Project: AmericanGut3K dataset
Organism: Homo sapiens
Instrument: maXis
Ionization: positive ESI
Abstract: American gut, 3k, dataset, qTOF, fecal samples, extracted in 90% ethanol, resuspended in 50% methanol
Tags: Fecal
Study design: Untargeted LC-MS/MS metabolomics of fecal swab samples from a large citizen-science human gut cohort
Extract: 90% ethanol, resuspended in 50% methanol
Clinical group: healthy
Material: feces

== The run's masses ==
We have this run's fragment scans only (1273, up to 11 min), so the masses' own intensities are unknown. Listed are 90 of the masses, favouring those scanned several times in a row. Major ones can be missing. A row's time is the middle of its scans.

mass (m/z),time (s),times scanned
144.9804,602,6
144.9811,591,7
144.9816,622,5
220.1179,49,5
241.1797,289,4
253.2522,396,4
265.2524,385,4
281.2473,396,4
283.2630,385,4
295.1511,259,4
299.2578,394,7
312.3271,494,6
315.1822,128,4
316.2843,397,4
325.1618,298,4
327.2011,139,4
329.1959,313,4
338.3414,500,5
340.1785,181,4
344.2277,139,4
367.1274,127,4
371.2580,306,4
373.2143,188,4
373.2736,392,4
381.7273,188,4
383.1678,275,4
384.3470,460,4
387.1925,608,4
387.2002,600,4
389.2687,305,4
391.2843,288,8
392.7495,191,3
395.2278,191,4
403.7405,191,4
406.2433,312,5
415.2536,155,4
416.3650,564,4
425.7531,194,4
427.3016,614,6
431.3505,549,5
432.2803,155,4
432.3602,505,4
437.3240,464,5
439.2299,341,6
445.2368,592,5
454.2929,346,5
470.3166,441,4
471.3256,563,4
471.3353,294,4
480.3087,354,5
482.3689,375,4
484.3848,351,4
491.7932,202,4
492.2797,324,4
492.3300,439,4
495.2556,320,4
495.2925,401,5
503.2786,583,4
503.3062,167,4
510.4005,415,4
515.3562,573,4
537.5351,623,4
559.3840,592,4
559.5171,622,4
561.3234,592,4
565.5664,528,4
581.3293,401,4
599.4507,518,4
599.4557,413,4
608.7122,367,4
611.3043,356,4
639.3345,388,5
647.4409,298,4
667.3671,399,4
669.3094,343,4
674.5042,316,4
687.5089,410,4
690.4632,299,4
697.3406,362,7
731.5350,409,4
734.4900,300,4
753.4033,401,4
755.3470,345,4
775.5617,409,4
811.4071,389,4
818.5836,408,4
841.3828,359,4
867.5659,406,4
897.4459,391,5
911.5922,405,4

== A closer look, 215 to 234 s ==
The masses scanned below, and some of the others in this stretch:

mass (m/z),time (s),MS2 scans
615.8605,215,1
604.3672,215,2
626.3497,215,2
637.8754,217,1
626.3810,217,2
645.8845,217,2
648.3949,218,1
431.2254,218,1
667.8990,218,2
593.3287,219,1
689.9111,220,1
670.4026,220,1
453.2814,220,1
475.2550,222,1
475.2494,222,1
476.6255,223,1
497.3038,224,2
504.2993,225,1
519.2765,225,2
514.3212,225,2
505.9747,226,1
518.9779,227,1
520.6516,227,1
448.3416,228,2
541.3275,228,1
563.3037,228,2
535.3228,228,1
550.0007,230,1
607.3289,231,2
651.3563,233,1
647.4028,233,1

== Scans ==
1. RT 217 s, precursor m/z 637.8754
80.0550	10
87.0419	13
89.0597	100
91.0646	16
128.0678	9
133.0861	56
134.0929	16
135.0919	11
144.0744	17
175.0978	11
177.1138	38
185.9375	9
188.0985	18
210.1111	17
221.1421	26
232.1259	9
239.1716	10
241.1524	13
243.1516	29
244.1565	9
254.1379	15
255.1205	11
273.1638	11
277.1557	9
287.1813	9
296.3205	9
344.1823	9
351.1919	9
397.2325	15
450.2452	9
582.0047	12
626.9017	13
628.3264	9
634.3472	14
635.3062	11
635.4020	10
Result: By mass alone: 133.0861 C6H13O3+, 89.0597 C4H9O2+.

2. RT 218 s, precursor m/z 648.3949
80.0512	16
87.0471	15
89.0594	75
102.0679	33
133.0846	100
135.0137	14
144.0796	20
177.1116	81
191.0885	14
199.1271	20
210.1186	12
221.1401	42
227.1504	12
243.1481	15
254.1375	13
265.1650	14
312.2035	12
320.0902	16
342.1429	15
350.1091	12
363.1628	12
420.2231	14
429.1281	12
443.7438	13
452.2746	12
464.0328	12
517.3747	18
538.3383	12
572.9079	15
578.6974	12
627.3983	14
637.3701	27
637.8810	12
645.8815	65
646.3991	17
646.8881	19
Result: Best ion formula, uncertain: C32H58NO12+. Estimated probability 0.61.
Peaks: m/z 538.3383 C29H48NO8+ | m/z 452.2746 C25H40O7+• | m/z 420.2231 C19H34NO9+ | m/z 363.1628 C16H27O9+ | m/z 350.1091 C13H20NO10+ | m/z 320.0902 C19H14NO4+ | m/z 265.1650 C12H25O6+ | m/z 254.1375 C13H20NO4+ | m/z 221.1401 C13H19NO2+• | m/z 177.1116 C8H17O4+ | m/z 144.0796 C10H10N+ | m/z 133.0846 C6H13O3+ | m/z 89.0594 C4H9O2+

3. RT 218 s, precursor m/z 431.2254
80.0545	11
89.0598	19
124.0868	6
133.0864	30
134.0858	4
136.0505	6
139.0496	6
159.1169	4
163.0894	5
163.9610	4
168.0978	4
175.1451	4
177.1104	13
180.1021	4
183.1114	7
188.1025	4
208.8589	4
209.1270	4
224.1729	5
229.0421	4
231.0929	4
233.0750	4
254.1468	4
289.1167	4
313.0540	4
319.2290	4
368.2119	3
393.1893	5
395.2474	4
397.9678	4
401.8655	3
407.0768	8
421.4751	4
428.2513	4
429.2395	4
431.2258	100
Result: Best ion formula, uncertain: C19H36NaO9+. Another ion of the same compound would help confirm this.

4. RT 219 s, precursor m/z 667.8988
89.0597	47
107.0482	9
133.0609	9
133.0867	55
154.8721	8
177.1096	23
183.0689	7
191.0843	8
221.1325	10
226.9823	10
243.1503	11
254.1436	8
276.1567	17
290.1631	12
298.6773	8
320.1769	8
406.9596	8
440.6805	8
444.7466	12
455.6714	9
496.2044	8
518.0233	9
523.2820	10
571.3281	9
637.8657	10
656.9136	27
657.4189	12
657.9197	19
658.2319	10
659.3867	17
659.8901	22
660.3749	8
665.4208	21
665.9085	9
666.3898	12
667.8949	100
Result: By mass alone: 133.0867 C6H13O3+, 89.0597 C4H9O2+.

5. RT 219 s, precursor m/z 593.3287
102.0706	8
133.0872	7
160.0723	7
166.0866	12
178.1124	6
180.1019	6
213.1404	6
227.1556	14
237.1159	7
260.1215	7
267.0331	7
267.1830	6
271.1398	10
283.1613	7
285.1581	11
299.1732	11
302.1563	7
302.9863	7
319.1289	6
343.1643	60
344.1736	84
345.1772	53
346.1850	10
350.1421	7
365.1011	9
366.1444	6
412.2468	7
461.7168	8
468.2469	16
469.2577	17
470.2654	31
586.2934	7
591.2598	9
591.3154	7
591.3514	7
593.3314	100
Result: Best ion formula, uncertain: C33H45N4O6+. This scan alone may not settle the call. Estimated probability 0.80.
Peaks: m/z 593.3314 C33H45N4O6+ (precursor) | m/z 469.2577 C28H37O6+ loss of C5H8N4 | m/z 468.2469 C26H34N3O5+ loss of C7H11NO | m/z 412.2468 C25H34NO4+ loss of C8H11N3O2 | m/z 366.1444 C20H20N3O4+ | m/z 365.1011 C21H17O6+ | m/z 346.1850 C14H26N4O6+• | m/z 345.1772 C14H25N4O6+ | m/z 344.1736 C22H22N3O+ | m/z 343.1643 C19H23N2O4+ | m/z 319.1289 C16H19N2O5+ | m/z 299.1732 C18H23N2O2+ | m/z 285.1581 C17H21N2O2+ | m/z 283.1613 C9H23N4O6+ | m/z 271.1398 C11H19N4O4+ | m/z 180.1019 C10H14NO2+ | m/z 166.0866 C9H12NO2+
Chance of each structure for C33H44N4O6 [M+H]+: CCC1=C(C)C(=O)NC1CC1=NC(=Cc2[nH]c(CC3NC(=O)C(CC)C3C)c(C)c2CCC(=O)O)C(CCC(=O)O)=C1C (in silico) (0.09) | CCC=C(C)C(Cc1[nH]c(C=C2N=C(CC3NC(=O)C(C)=C3CC)C(C)=C2CCC(=O)O)c(CCC(=O)O)c1C)NC=O (0.03) | not listed (0.88)

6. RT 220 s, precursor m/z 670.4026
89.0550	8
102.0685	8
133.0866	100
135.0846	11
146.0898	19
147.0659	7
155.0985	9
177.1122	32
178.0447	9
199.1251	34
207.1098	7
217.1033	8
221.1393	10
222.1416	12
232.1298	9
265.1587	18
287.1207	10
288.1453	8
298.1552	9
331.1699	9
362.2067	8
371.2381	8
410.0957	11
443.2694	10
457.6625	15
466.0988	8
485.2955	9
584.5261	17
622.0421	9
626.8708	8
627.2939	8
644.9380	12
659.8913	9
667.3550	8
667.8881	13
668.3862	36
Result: Best ion formula, uncertain: C31H60NO14+. This scan alone may not settle the call.

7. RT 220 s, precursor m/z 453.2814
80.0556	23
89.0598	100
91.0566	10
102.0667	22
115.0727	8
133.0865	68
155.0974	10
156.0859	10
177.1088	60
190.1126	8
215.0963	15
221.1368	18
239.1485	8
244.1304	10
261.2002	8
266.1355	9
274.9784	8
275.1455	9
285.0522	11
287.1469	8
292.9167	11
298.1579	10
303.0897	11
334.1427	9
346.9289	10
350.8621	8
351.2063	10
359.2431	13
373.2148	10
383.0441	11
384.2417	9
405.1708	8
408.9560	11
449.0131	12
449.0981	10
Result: By mass alone: 133.0865 C6H13O3+, 89.0598 C4H9O2+.

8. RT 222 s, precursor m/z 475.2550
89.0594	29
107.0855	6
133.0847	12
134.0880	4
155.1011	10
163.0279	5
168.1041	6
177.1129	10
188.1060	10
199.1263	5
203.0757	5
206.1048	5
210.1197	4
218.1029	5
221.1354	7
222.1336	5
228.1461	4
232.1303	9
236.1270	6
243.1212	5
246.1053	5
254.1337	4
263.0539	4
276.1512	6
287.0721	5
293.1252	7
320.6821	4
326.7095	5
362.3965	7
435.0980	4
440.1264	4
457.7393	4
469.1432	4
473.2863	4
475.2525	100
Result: By mass alone: 107.0855 C8H11+, 89.0594 C4H9O2+.

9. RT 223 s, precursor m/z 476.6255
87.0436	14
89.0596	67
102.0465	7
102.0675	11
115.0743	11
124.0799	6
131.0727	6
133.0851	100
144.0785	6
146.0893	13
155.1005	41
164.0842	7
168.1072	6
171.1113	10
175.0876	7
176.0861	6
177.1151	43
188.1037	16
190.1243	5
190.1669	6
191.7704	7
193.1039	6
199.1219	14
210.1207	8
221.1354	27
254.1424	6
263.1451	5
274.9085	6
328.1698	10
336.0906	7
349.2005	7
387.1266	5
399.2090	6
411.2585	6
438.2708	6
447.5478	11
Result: By mass alone: 89.0596 C4H9O2+, 87.0436 C4H7O2+.

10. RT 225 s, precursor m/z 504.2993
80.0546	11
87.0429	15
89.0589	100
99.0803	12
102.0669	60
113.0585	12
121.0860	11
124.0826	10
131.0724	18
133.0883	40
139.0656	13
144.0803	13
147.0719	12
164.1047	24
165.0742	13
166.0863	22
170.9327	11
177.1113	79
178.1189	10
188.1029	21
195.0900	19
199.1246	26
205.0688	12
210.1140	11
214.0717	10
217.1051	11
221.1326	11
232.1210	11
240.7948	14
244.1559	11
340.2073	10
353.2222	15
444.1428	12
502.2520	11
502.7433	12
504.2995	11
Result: Best ion formula, uncertain: C21H46NO12+. This scan alone may not settle the call. Estimated probability 0.89.
Peaks: m/z 504.2995 C21H46NO12+ (precursor) | m/z 221.1326 C17H17+ | m/z 214.0717 C9H12NO5+ | m/z 177.1113 C8H17O4+ | m/z 166.0863 C9H12NO2+ | m/z 144.0803 C10H10N+ | m/z 133.0883 C9H11N+• | m/z 131.0724 C9H9N+• | m/z 121.0860 C5H13O3+ | m/z 113.0585 C6H9O2+ | m/z 99.0803 C6H11O+ | m/z 89.0589 C4H9O2+ | m/z 87.0429 C4H7O2+

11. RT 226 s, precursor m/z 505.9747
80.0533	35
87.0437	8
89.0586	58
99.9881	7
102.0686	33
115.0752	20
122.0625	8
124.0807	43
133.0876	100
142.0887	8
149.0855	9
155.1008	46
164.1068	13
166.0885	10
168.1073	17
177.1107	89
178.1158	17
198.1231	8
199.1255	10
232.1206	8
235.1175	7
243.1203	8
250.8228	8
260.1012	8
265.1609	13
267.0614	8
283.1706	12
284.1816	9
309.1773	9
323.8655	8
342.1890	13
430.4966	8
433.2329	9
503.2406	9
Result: By mass alone: 89.0586 C4H9O2+, 87.0437 C4H7O2+.

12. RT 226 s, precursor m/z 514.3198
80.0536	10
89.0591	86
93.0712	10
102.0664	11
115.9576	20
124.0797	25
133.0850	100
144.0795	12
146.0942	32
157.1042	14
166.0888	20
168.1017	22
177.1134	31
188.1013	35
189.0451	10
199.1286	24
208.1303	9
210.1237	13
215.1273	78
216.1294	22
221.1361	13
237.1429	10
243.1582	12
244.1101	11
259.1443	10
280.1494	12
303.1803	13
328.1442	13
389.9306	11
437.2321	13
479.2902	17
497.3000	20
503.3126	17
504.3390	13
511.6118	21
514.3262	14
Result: Best ion formula, uncertain: C23H48NO11+. This scan alone may not settle the call. Estimated probability 0.77.
Peaks: m/z 514.3262 C23H48NO11+ (precursor) | m/z 244.1101 C18H14N+ | m/z 243.1582 C13H23O4+ | m/z 215.1273 C11H19O4+ | m/z 210.1237 C12H18O3+• | m/z 177.1134 C11H15NO+• | m/z 168.1017 C9H14NO2+ | m/z 133.0850 C6H13O3+ | m/z 89.0591 C4H9O2+

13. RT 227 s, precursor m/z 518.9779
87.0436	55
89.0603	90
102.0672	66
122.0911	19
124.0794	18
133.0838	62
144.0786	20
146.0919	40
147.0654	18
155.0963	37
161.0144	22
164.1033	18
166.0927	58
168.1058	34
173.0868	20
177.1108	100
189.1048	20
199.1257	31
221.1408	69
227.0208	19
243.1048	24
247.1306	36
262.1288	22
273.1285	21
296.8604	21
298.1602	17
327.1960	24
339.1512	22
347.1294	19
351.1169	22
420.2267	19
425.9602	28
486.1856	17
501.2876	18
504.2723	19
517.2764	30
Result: By mass alone: 89.0603 C4H9O2+, 87.0436 C4H7O2+.

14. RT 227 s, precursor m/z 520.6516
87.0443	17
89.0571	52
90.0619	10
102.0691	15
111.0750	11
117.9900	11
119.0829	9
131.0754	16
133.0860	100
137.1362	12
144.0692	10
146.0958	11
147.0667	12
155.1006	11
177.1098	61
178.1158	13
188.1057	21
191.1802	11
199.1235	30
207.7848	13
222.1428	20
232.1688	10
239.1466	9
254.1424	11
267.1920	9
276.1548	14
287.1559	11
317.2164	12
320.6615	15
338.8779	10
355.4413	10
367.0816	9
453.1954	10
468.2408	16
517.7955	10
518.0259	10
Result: By mass alone: 146.0958 C10H12N+, 133.0860 C6H13O3+, 87.0443 C4H7O2+.

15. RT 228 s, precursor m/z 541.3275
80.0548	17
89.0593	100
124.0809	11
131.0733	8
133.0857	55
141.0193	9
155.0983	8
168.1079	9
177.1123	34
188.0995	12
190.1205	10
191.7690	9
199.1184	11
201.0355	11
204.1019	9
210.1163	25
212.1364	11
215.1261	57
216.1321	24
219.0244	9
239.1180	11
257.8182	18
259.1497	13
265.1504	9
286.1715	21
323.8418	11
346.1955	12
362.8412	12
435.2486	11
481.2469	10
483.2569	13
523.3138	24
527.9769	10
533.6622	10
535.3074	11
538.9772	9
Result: Neutral losses: H2O to 523.3138. By mass alone: 89.0593 C4H9O2+.

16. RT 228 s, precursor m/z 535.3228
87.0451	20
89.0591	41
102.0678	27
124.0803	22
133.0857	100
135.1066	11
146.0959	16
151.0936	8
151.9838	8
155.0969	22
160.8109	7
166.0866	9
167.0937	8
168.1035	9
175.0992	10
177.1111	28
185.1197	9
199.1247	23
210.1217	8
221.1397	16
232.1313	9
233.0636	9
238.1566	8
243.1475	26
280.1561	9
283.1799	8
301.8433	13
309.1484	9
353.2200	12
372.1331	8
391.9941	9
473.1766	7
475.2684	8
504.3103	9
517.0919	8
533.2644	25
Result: By mass alone: 146.0959 C10H12N+, 89.0591 C4H9O2+.

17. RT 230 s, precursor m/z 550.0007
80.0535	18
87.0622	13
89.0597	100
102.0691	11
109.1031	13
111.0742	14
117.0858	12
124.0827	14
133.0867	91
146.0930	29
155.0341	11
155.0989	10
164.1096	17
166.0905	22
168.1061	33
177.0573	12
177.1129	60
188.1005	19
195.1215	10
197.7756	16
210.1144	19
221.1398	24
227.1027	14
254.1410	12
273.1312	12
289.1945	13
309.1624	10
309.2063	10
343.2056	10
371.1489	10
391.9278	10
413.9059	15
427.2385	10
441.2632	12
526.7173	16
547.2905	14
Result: By mass alone: 133.0867 C6H13O3+, 89.0597 C4H9O2+.

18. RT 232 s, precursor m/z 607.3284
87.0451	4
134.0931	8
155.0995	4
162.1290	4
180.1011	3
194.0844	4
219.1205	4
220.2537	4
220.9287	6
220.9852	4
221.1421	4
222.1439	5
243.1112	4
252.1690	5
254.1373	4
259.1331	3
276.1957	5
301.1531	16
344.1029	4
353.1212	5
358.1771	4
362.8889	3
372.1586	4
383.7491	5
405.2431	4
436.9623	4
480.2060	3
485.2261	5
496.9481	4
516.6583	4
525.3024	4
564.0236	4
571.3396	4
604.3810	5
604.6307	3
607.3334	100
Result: Best ion formula, uncertain: C29H51O13+. This scan alone may not settle the call.

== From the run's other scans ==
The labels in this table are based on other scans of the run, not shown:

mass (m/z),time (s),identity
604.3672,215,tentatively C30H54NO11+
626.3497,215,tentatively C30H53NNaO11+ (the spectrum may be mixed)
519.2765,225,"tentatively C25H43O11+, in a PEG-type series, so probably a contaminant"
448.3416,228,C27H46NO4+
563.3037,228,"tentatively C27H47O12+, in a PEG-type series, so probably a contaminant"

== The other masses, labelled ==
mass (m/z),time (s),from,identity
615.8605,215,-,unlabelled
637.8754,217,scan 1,unlabelled
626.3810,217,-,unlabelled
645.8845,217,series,"likely an ethoxylated polymer, in a series 44.026 Da apart in neutral mass"
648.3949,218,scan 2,tentatively C32H58NO12+
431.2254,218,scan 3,"tentatively C19H36NaO9+, in a PEG-type series, so probably a contaminant"
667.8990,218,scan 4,unlabelled
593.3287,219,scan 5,tentatively C33H45N4O6+
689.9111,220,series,"likely an ethoxylated polymer, in a series 44.026 Da apart in neutral mass"
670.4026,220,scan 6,tentatively C31H60NO14+
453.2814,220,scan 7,unlabelled
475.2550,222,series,"likely an ethoxylated polymer, in a series 44.026 Da apart in neutral mass"
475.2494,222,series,"likely an ethoxylated polymer, in a series 44.026 Da apart in neutral mass"
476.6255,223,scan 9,unlabelled
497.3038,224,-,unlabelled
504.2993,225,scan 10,tentatively C21H46NO12+
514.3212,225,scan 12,tentatively C23H48NO11+
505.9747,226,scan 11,unlabelled
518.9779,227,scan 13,unlabelled
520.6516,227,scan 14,unlabelled
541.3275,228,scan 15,unlabelled
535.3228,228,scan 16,unlabelled
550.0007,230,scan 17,unlabelled
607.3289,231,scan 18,"tentatively C29H51O13+, in a PEG-type series, so probably a contaminant"
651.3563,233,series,"likely an ethoxylated polymer, in a series 44.026 Da apart in neutral mass"
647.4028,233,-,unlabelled